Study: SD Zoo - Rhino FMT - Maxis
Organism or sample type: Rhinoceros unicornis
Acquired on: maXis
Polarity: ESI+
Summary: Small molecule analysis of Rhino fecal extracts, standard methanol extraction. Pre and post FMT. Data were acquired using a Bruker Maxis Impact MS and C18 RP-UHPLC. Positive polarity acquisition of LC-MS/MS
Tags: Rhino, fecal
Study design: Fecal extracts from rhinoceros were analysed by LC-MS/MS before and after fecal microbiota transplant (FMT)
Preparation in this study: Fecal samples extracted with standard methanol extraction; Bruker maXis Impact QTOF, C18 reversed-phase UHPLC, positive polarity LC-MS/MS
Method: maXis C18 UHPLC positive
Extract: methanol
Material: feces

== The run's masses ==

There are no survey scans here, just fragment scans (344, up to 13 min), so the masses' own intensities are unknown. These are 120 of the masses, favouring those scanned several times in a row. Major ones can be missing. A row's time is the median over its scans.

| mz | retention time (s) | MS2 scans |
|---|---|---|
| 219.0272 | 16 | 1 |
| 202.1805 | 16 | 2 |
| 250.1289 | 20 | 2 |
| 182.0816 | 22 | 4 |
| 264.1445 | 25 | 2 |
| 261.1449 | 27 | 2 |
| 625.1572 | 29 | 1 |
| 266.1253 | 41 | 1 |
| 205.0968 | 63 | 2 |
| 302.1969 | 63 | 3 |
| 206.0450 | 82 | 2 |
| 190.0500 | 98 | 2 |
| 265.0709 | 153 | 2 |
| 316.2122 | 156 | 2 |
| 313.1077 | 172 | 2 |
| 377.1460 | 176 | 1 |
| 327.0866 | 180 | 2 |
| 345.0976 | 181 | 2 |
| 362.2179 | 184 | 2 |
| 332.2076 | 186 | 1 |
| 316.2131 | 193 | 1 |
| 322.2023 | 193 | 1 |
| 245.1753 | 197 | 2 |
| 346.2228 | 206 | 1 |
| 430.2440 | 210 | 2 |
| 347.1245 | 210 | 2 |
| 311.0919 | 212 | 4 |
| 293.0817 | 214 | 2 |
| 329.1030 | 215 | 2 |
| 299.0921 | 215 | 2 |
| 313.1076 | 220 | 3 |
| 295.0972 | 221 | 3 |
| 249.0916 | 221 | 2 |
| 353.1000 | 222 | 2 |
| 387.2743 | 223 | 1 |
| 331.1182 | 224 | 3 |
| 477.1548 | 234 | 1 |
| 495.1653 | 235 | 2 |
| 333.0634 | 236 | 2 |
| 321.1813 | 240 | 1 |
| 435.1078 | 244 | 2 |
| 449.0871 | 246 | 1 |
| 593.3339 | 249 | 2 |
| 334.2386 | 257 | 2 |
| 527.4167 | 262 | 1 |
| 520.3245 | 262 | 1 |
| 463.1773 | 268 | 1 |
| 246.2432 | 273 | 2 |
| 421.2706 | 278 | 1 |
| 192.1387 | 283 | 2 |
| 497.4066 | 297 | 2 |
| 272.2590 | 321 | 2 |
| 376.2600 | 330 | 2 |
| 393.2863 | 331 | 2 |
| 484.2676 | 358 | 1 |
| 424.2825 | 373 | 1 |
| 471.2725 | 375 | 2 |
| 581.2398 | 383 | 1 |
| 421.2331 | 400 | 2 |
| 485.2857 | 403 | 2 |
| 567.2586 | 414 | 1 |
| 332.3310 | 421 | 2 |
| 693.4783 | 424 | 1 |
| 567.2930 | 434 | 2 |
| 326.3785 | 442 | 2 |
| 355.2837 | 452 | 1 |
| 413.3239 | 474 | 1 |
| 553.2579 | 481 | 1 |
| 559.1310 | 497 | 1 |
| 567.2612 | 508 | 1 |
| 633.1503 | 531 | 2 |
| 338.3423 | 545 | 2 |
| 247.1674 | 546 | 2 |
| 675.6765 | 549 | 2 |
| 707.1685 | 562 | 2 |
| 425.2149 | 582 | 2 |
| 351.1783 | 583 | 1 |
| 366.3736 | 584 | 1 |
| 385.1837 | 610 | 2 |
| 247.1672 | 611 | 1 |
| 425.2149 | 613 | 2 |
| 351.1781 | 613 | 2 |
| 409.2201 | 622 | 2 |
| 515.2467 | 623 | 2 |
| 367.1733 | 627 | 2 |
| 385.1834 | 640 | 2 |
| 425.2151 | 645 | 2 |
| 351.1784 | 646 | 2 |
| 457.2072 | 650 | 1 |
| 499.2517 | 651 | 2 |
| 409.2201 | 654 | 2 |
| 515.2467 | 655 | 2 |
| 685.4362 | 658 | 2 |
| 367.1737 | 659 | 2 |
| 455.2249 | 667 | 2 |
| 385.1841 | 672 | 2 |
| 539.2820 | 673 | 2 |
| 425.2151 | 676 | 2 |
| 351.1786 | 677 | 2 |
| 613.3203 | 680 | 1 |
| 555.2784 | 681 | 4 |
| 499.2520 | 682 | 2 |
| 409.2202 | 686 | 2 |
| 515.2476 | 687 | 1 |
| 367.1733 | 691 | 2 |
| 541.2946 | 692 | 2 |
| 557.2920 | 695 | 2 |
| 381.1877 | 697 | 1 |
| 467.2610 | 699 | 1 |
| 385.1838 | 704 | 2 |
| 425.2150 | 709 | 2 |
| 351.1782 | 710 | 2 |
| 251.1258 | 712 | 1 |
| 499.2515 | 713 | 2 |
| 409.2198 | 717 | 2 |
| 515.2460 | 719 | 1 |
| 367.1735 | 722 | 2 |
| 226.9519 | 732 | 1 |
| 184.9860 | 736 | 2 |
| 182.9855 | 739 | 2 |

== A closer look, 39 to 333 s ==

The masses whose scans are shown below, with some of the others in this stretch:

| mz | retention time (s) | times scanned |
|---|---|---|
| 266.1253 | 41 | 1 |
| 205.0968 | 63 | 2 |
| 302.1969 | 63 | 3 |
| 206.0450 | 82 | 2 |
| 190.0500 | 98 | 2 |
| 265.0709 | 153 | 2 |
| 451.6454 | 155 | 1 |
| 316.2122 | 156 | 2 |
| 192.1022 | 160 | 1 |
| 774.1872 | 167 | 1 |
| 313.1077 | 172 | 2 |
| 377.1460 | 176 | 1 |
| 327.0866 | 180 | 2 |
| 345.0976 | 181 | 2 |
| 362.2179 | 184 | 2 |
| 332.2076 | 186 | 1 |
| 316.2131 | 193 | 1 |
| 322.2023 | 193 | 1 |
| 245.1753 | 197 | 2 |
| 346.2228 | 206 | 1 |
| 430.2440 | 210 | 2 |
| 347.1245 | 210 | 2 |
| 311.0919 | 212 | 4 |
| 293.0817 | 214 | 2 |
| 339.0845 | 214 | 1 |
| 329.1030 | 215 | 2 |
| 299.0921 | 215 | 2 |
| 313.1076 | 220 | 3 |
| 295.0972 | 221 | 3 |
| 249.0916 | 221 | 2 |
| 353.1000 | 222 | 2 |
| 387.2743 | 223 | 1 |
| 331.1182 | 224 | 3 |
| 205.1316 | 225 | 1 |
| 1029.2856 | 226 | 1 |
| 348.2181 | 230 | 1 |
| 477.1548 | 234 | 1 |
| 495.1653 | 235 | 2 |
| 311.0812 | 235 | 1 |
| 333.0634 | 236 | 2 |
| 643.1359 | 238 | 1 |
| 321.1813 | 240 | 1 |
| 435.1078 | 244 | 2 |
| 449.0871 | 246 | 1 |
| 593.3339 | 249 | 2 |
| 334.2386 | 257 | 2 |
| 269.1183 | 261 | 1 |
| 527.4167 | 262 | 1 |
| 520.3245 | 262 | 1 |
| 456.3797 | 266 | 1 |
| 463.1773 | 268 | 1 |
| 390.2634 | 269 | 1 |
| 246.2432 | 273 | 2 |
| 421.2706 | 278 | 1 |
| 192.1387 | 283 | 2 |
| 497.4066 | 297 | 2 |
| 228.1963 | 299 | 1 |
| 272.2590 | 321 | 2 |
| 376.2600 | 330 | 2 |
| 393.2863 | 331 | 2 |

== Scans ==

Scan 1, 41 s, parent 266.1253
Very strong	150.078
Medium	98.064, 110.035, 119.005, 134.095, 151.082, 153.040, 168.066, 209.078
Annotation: Ion C11H16N5O3+, likely [M+H]+ of C11H15N5O3; structure open.
Assigned peaks:
- 110.035 C4H4N3O+
- 150.078 C6H8N5+
- 168.066 C8H10NO3+ loss of C3H6N4

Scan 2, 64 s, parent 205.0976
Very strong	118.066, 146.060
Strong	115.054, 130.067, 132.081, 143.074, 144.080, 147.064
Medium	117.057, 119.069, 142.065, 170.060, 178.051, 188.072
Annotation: Level 2: Tryptophan | C11H12N2O2 | [M+H]+ | NC(Cc1c[nH]c2ccccc12)C(=O)O.
Assigned peaks:
- 115.054 C9H7+ loss of C2H6N2O2
- 117.057 C8H7N+•
- 118.066 C8H8N+ (piece *c1c[nH]c2ccccc12)
- 132.081 C9H10N+ (piece *Cc1c[nH]c2ccccc12)
- 142.065 C10H8N+ loss of CH5NO2
- 143.074 C10H9N+•
- 144.080 C10H10N+ loss of CH3NO2
- 146.060 C9H8NO+ loss of C2H5NO
- 170.060 C11H8NO+ loss of H2O + NH3
- 188.072 C11H10NO2+ loss of NH3

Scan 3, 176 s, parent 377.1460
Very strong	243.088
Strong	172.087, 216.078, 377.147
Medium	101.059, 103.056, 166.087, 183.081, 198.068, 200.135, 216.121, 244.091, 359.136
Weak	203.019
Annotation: Best structure, with high confidence: Riboflavin, Cc1cc2nc3c(=O)[nH]c(=O)nc-3n(CC(O)C(O)C(O)CO)c2cc1C (C17H20N4O6, [M+H]+). Class: Pteridines and derivatives.
Assigned peaks:
- 166.087 C9H12NO2+
- 172.087 C10H10N3+
- 183.081 C13H11O+
- 198.068 C11H8N3O+
- 216.078 C11H10N3O2+
- 243.088 C12H11N4O2+ (piece *n1c2nc(=O)[nH]c(=O)c-2nc2cc(C)c(C)cc21)
- 359.136 C17H19N4O5+ loss of H2O
- 377.147 C17H21N4O6+ (precursor)
Chance of each structure for C17H20N4O6 [M+H]+:
- Riboflavin, Cc1cc2nc3c(=O)[nH]c(=O)nc-3n(CC(O)C(O)C(O)CO)c2cc1C: 0.93
- not listed: 0.07

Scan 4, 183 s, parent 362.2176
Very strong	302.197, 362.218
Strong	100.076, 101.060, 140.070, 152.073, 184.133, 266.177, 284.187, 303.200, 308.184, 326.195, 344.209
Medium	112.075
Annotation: Ion C17H32NO7+, likely [M+H]+ of C17H31NO7; structure open.
Assigned peaks:
- 100.076 C5H10NO+
- 101.060 C5H9O2+
- 140.070 C7H10NO2+
- 184.133 C10H18NO2+
- 266.177 C15H24NO3+
- 284.187 C15H26NO4+ loss of C2H6O3
- 302.197 C15H28NO5+ loss of C2H4O2
- 344.209 C17H30NO6+ loss of H2O
- 362.218 C17H32NO7+ (precursor)

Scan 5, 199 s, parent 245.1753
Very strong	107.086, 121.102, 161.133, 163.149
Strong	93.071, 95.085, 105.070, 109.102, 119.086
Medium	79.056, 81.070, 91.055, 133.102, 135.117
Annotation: Ion C13H25O4+, likely [M+H]+ of C13H24O4; structure open. Class: Prenol lipids.
Assigned peaks:
- 81.070 C6H9+
- 91.055 C7H7+
- 93.071 C7H9+
- 95.085 C7H11+
- 105.070 C8H9+
- 107.086 C8H11+
- 109.102 C8H13+
- 119.086 C9H11+
- 121.102 C9H13+
- 133.102 C10H13+
- 135.117 C10H15+
- 161.133 C12H17+
- 163.149 C12H19+

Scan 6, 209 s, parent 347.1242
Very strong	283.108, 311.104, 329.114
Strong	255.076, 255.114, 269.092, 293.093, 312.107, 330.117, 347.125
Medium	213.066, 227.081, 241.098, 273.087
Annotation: Ion C17H19N2O6+, likely [M+H]+ of C17H18N2O6; structure open.
Assigned peaks:
- 213.066 C12H9N2O2+
- 227.081 C13H11N2O2+
- 241.098 C14H13N2O2+
- 255.076 C14H11N2O3+ loss of C3H8O3
- 255.114 C15H15N2O2+ loss of C2H4O4
- 269.092 C15H13N2O3+ loss of C2H6O3
- 273.087 C14H13N2O4+ loss of C3H6O2
- 283.108 C16H15N2O3+ loss of CH2O2 + H2O
- 293.093 C17H13N2O3+ loss of 3 H2O
- 311.104 C17H15N2O4+ loss of 2 H2O
- 329.114 C17H17N2O5+ loss of H2O
- 347.125 C17H19N2O6+ (precursor)
Chance of each structure for C17H18N2O6 [M+H]+:
- O=Cc1cc(CCC(=O)O)c(Cc2[nH]c(C=O)cc2CCC(=O)O)[nH]1: 0.20
- not listed: 0.80

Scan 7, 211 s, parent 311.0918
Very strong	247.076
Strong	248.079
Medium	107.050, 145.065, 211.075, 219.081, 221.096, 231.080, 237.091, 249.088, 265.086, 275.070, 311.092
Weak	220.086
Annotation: Ion formula C18H15O5+; adduct and structure open.
Assigned peaks:
- 107.050 C7H7O+
- 145.065 C10H9O+
- 219.081 C16H11O+ loss of C2H4O4
- 221.096 C16H13O+ loss of C2H2O4
- 231.080 C17H11O+ loss of CH4O4
- 237.091 C16H13O2+ loss of C2H2O3
- 247.076 C17H11O2+ loss of CH2O2 + H2O
- 265.086 C17H13O3+ loss of CH2O2
- 275.070 C18H11O3+ loss of 2 H2O
- 311.092 C18H15O5+ (precursor)

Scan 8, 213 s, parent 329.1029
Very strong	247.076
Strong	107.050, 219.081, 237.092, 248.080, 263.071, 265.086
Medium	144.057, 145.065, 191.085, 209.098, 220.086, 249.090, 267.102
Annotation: Ion C18H17O6+, likely [M+H]+ of C18H16O6; structure open.
Assigned peaks:
- 107.050 C7H7O+
- 145.065 C10H9O+
- 219.081 C16H11O+
- 237.092 C16H13O2+ loss of C2H4O4
- 247.076 C17H11O2+
- 263.071 C17H11O3+
- 265.086 C17H13O3+ loss of CH2O2 + H2O
- 267.102 C17H15O3+ loss of CH2O3

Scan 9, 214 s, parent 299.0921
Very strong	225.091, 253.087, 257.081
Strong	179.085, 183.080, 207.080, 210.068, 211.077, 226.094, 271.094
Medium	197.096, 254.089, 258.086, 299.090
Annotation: Ion formula C17H15O5+; adduct and structure open.
Assigned peaks:
- 183.080 C13H11O+
- 197.096 C14H13O+
- 210.068 C14H10O2+•
- 225.091 C15H13O2+ loss of C2H2O3
- 253.087 C16H13O3+ loss of CH2O2
- 257.081 C15H13O4+ loss of C2H2O
- 299.090 C17H15O5+ (precursor)

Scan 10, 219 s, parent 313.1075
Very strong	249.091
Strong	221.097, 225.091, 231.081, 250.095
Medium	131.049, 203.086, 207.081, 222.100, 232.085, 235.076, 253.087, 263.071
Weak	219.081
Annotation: Ion C18H17O5+, likely [M+H]+ of C18H16O5; structure open.
Assigned peaks:
- 131.049 C9H7O+
- 203.086 C16H11+
- 207.081 C15H11O+
- 221.097 C16H13O+ loss of C2H4O4
- 225.091 C15H13O2+ loss of C3H4O3
- 231.081 C17H11O+
- 235.076 C16H11O2+ loss of C2H6O3
- 249.091 C17H13O2+ loss of CH2O2 + H2O
- 253.087 C16H13O3+ loss of C2H4O2
- 263.071 C17H11O3+

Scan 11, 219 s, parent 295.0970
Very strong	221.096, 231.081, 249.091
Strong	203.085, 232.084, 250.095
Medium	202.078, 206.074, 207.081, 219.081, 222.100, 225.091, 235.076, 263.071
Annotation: Ion formula C18H15O4+; adduct and structure open.
Assigned peaks:
- 203.085 C16H11+ loss of C2H4O4
- 207.081 C15H11O+ loss of C3H4O3
- 219.081 C16H11O+ loss of C2H4O3
- 221.096 C16H13O+ loss of C2H2O3
- 225.091 C15H13O2+ loss of C3H2O2
- 231.081 C17H11O+ loss of CH2O2 + H2O
- 235.076 C16H11O2+ loss of C2H4O2
- 249.091 C17H13O2+ loss of CH2O2
- 263.071 C17H11O3+ loss of CH4O

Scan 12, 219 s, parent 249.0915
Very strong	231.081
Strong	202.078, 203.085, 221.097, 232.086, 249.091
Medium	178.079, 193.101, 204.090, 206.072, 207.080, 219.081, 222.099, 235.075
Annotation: Ion formula C17H13O2+; adduct and structure open.
Assigned peaks:
- 193.101 C15H13+ loss of C2O2
- 202.078 C16H10+•
- 203.085 C16H11+ loss of CH2O2
- 207.080 C15H11O+ loss of C2H2O
- 219.081 C16H11O+ loss of CH2O
- 221.097 C16H13O+ loss of CO
- 231.081 C17H11O+ loss of H2O
- 235.075 C16H11O2+ loss of CH2
- 249.091 C17H13O2+ (precursor)

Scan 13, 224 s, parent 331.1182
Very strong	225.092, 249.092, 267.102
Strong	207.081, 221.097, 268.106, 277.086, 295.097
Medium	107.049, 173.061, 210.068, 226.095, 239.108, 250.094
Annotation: Ion C18H19O6+, likely [M+H]+ of C18H18O6; structure open.
Assigned peaks:
- 107.049 C7H7O+
- 173.061 C11H9O2+
- 207.081 C15H11O+
- 221.097 C16H13O+
- 225.092 C15H13O2+
- 239.108 C16H15O2+ loss of C2H4O4
- 249.092 C17H13O2+
- 267.102 C17H15O3+ loss of CH2O2 + H2O
- 277.086 C18H13O3+ loss of 3 H2O
- 295.097 C18H15O4+ loss of 2 H2O

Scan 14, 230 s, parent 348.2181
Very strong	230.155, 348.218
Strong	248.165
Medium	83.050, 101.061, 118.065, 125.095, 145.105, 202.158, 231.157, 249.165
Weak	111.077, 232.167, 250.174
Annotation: Ion formula C20H30NO4+; adduct and structure open.
Assigned peaks:
- 83.050 C5H7O+
- 118.065 C8H8N+
- 230.155 C15H20NO+
- 248.165 C15H22NO2+
- 249.165 C19H21+
- 348.218 C20H30NO4+ (precursor)

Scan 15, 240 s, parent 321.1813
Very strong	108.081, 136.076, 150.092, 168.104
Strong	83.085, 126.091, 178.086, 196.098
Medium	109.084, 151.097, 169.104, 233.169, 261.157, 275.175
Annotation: Ion C17H25N2O4+, likely [M+H]+ of C17H24N2O4; structure open.
Assigned peaks:
- 83.085 C6H11+
- 108.081 C7H10N+
- 126.091 C7H12NO+
- 136.076 C8H10NO+
- 150.092 C9H12NO+
- 196.098 C10H14NO3+

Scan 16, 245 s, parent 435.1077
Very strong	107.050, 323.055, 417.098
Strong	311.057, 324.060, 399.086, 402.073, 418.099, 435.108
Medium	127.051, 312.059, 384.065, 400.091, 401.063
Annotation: Ion formula C24H19O8+; adduct and structure open.
Assigned peaks:
- 107.050 C7H7O+
- 311.057 C17H11O6+
- 323.055 C18H11O6+
- 399.086 C24H15O6+ loss of 2 H2O
- 402.073 C23H14O7+•
- 417.098 C24H17O7+ loss of H2O
- 435.108 C24H19O8+ (precursor)

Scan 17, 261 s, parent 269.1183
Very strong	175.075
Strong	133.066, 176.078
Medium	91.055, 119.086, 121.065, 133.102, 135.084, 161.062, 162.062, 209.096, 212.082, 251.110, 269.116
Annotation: Ion formula C17H17O3+; adduct and structure open.
Assigned peaks:
- 91.055 C7H7+
- 119.086 C9H11+
- 121.065 C8H9O+
- 133.102 C10H13+
- 175.075 C11H11O2+ loss of C6H6O
- 269.116 C17H17O3+ (precursor)

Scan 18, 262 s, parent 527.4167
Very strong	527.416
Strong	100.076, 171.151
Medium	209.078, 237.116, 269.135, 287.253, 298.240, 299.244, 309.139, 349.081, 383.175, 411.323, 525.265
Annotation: Ion formula C28H55N4O5+; adduct and structure open. This scan alone may not settle the call.

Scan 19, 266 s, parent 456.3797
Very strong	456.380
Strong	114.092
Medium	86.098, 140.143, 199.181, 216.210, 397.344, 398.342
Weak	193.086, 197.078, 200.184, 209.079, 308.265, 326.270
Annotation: Fragments with one fitting formula: 140.143 C9H18N+, 114.092 C6H12NO+. Candidate ion formulas, none certain: C25H50N3O4+ 0.34. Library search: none.

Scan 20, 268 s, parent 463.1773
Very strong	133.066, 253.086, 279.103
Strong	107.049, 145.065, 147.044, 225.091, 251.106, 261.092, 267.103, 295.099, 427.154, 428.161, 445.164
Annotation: Ion formula C27H27O7+; adduct and structure open.
Assigned peaks:
- 107.049 C7H7O+
- 133.066 C9H9O+
- 145.065 C10H9O+
- 147.044 C9H7O2+
- 225.091 C15H13O2+
- 253.086 C16H13O3+
- 261.092 C18H13O2+
- 267.103 C17H15O3+
- 279.103 C18H15O3+
- 427.154 C27H23O5+ loss of 2 H2O

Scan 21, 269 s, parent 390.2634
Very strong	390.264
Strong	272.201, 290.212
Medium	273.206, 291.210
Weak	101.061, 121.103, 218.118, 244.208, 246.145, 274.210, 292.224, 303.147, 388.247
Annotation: Ion C23H36NO4+, likely [M+H]+ of C23H35NO4; structure open.
Assigned peaks:
- 101.061 C5H9O2+
- 121.103 C9H13+
- 218.118 C13H16NO2+
- 244.208 C17H26N+
- 272.201 C18H26NO+
- 290.212 C18H28NO2+
- 291.210 C22H27+
- 390.264 C23H36NO4+ (precursor)

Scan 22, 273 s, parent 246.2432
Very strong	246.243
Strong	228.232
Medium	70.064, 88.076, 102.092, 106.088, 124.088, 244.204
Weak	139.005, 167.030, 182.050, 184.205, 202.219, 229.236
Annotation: Ion formula C14H32NO2+; adduct and structure open. This scan alone may not settle the call.

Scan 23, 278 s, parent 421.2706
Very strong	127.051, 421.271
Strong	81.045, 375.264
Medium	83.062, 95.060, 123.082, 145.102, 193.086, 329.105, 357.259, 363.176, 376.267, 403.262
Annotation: Ion formula C23H37N2O5+; adduct and structure open.
Assigned peaks:
- 81.045 C4H5N2+
- 95.060 C5H7N2+
- 123.082 C8H11O+
- 127.051 C5H7N2O2+
- 145.102 C11H13+
- 193.086 C11H13O3+
- 375.264 C22H35N2O3+ loss of CH2O2
- 403.262 C23H35N2O4+ loss of H2O
- 421.271 C23H37N2O5+ (precursor)

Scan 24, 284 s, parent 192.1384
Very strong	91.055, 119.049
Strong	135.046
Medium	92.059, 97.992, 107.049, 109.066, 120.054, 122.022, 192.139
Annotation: Ion formula C12H18NO+; adduct and structure open. This scan alone may not settle the call.
Assigned peaks:
- 91.055 C7H7+
- 107.049 C7H7O+ loss of C5H11N
- 109.066 C7H9O+ loss of C5H9N
- 119.049 C8H7O+ loss of C4H11N
- 192.139 C12H18NO+ (precursor)

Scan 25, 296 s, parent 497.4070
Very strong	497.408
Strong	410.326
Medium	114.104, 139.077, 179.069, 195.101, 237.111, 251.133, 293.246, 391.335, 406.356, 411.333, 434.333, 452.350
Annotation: Mass differences fit C2H7N to 452.350. No formula scored well. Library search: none.

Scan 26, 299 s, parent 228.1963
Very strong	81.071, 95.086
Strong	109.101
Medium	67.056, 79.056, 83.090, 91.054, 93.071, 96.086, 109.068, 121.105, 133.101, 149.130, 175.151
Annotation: Ion formula C13H26NO2+; adduct and structure open.
Assigned peaks:
- 81.071 C6H9+
- 91.054 C7H7+
- 93.071 C7H9+
- 95.086 C7H11+
- 109.101 C8H13+
- 133.101 C10H13+

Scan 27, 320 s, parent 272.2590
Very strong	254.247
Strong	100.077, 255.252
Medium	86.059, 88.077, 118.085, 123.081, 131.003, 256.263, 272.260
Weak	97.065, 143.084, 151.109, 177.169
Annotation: Ion formula C16H34NO2+; adduct and structure open. This scan alone may not settle the call.

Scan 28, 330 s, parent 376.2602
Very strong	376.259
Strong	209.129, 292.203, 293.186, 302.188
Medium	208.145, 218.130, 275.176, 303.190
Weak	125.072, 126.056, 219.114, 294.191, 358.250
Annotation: Ion formula C21H34N3O3+; adduct and structure open.
Assigned peaks:
- 125.072 C6H9N2O+
- 126.056 C6H8NO2+
- 208.145 C11H18N3O+
- 209.129 C11H17N2O2+
- 218.130 C12H16N3O+
- 219.114 C12H15N2O2+
- 275.176 C16H23N2O2+
- 292.203 C16H26N3O2+ loss of C5H8O
- 293.186 C16H25N2O3+ loss of C5H9N
- 302.188 C17H24N3O2+ loss of C4H10O
- 358.250 C21H32N3O2+ loss of H2O
- 376.259 C21H34N3O3+ (precursor)

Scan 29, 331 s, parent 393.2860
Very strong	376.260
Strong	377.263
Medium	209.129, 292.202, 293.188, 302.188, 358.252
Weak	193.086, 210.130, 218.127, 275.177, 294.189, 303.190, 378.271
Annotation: [M+NH4]+ of C21H33N3O3; best candidate, uncertain: CC(C)(C)C(=O)Nc1cc(NC(=O)C(C)(C)C)cc(NC(=O)C(C)(C)C)c1.
Assigned peaks:
- 209.129 C11H17N2O2+
- 292.202 C16H26N3O2+
- 293.188 C16H25N2O3+
- 302.188 C19H26O3+•
- 376.260 C21H34N3O3+ loss of NH3
Chance of each structure for C21H33N3O3 [M+NH4]+:
- CC(C)(C)C(=O)Nc1cc(NC(=O)C(C)(C)C)cc(NC(=O)C(C)(C)C)c1: 0.67
- N-[3,5-bis(2-methylbutanoylamino)phenyl]-2-methylbutanamide, CCC(C)C(=O)Nc1cc(NC(=O)C(C)CC)cc(NC(=O)C(C)CC)c1: 0.05
- not listed: 0.28

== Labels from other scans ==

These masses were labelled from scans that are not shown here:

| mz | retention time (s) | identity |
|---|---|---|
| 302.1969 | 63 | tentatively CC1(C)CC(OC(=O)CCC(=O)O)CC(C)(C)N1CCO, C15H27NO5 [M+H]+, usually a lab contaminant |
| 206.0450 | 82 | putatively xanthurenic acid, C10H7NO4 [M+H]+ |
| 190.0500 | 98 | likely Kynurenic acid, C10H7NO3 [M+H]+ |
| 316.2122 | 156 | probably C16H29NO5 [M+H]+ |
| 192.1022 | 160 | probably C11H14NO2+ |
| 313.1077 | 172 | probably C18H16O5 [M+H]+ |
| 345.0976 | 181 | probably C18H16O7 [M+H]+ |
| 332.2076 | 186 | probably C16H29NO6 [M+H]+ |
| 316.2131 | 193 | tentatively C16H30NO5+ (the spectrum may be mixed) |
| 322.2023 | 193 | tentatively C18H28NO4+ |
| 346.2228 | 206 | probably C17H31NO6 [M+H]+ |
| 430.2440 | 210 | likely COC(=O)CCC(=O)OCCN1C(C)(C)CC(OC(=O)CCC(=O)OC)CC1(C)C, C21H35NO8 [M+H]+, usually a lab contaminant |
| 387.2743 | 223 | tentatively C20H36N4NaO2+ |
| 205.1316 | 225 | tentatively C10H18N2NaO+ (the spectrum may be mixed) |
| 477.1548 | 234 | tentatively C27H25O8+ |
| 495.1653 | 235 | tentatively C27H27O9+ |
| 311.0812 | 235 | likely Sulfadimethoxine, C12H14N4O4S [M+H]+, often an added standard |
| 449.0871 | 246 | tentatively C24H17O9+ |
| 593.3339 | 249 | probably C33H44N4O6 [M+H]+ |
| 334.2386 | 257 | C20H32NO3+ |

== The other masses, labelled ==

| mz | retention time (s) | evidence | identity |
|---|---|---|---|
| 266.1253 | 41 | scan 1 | probably C11H15N5O3 [M+H]+ |
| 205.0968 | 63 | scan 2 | putatively Tryptophan, C11H12N2O2 [M+H]+ |
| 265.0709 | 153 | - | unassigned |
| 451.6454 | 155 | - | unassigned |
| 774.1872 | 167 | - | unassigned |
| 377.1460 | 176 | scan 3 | Riboflavin, C17H20N4O6 [M+H]+ |
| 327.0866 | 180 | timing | probably [M+H-H2O]+ of the molecule that gives 345.0976 (C18H16O7) |
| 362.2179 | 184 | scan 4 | probably C17H31NO7 [M+H]+ |
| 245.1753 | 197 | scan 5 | probably C13H24O4 [M+H]+ |
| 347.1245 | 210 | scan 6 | probably C17H18N2O6 [M+H]+ |
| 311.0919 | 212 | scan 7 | C18H15O5+ |
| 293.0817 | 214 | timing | probably [M+H-2H2O]+ of the molecule that gives 329.1030 (C18H16O6) |
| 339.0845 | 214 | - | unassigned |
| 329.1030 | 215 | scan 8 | probably C18H16O6 [M+H]+ |
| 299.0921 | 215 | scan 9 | C17H15O5+ |
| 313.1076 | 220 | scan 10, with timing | probably [M+H-H2O]+ of the molecule that gives 331.1182 (C18H18O6) |
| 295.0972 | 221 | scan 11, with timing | probably [M+H-2H2O]+ of the molecule that gives 331.1182 (C18H18O6) |
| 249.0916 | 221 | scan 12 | C17H13O2+ |
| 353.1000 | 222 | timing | probably [M+Na]+ of the molecule that gives 331.1182 (C18H18O6) |
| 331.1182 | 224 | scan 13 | probably C18H18O6 [M+H]+ |
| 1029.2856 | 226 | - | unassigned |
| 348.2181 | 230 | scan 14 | C20H30NO4+ |
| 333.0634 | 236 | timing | probably [M+Na]+ of the molecule that gives 311.0812 (likely Sulfadimethoxine), often an added standard |
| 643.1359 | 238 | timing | probably [2M+Na]+ of the molecule that gives 311.0812 (likely Sulfadimethoxine), often an added standard |
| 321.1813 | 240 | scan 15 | probably C17H24N2O4 [M+H]+ |
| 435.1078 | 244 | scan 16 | C24H19O8+ |
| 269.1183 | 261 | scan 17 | C17H17O3+ |
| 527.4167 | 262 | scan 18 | probably C28H55N4O5+ |
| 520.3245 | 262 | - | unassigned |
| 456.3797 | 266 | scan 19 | unassigned |
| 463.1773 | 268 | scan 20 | C27H27O7+ |
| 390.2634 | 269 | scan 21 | probably C23H35NO4 [M+H]+ |
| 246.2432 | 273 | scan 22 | probably C14H32NO2+ |
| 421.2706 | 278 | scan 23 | C23H37N2O5+ |
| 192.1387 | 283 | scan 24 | probably C12H18NO+ |
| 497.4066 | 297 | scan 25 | unassigned |
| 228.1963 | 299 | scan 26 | C13H26NO2+ |
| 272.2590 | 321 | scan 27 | probably C16H34NO2+ |
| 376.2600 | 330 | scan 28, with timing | probably [M+H]+ of the molecule that gives 393.2863 (C21H33N3O3), usually a lab contaminant |
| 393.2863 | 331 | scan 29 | tentatively CC(C)(C)C(=O)Nc1cc(NC(=O)C(C)(C)C)cc(NC(=O)C(C)(C)C)c1, C21H33N3O3 [M+NH4]+, usually a lab contaminant |

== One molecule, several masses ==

- At 181 s, 2 masses probably come from one molecule, C18H16O7: 345.0976 [M+H]+ and 327.0866 [M+H-H2O]+.
- At 215 s, 2 masses probably come from one molecule, C18H16O6: 329.1030 [M+H]+ and 293.0817 [M+H-2H2O]+.
- At 224 s, 4 masses probably come from one molecule, C18H18O6: 331.1182 [M+H]+, 353.1000 [M+Na]+, 313.1076 [M+H-H2O]+ and 295.0972 [M+H-2H2O]+.
- At 235 s, 3 masses probably come from one molecule, likely Sulfadimethoxine (C12H14N4O4S), often an added standard: 311.0812 [M+H]+, 333.0634 [M+Na]+ and 643.1359 [2M+Na]+.
- At 331 s, 2 masses probably come from one molecule, tentatively CC(C)(C)C(=O)Nc1cc(NC(=O)C(C)(C)C)cc(NC(=O)C(C)(C)C)c1 (C21H33N3O3), usually a lab contaminant: 393.2863 [M+NH4]+ and 376.2600 [M+H]+.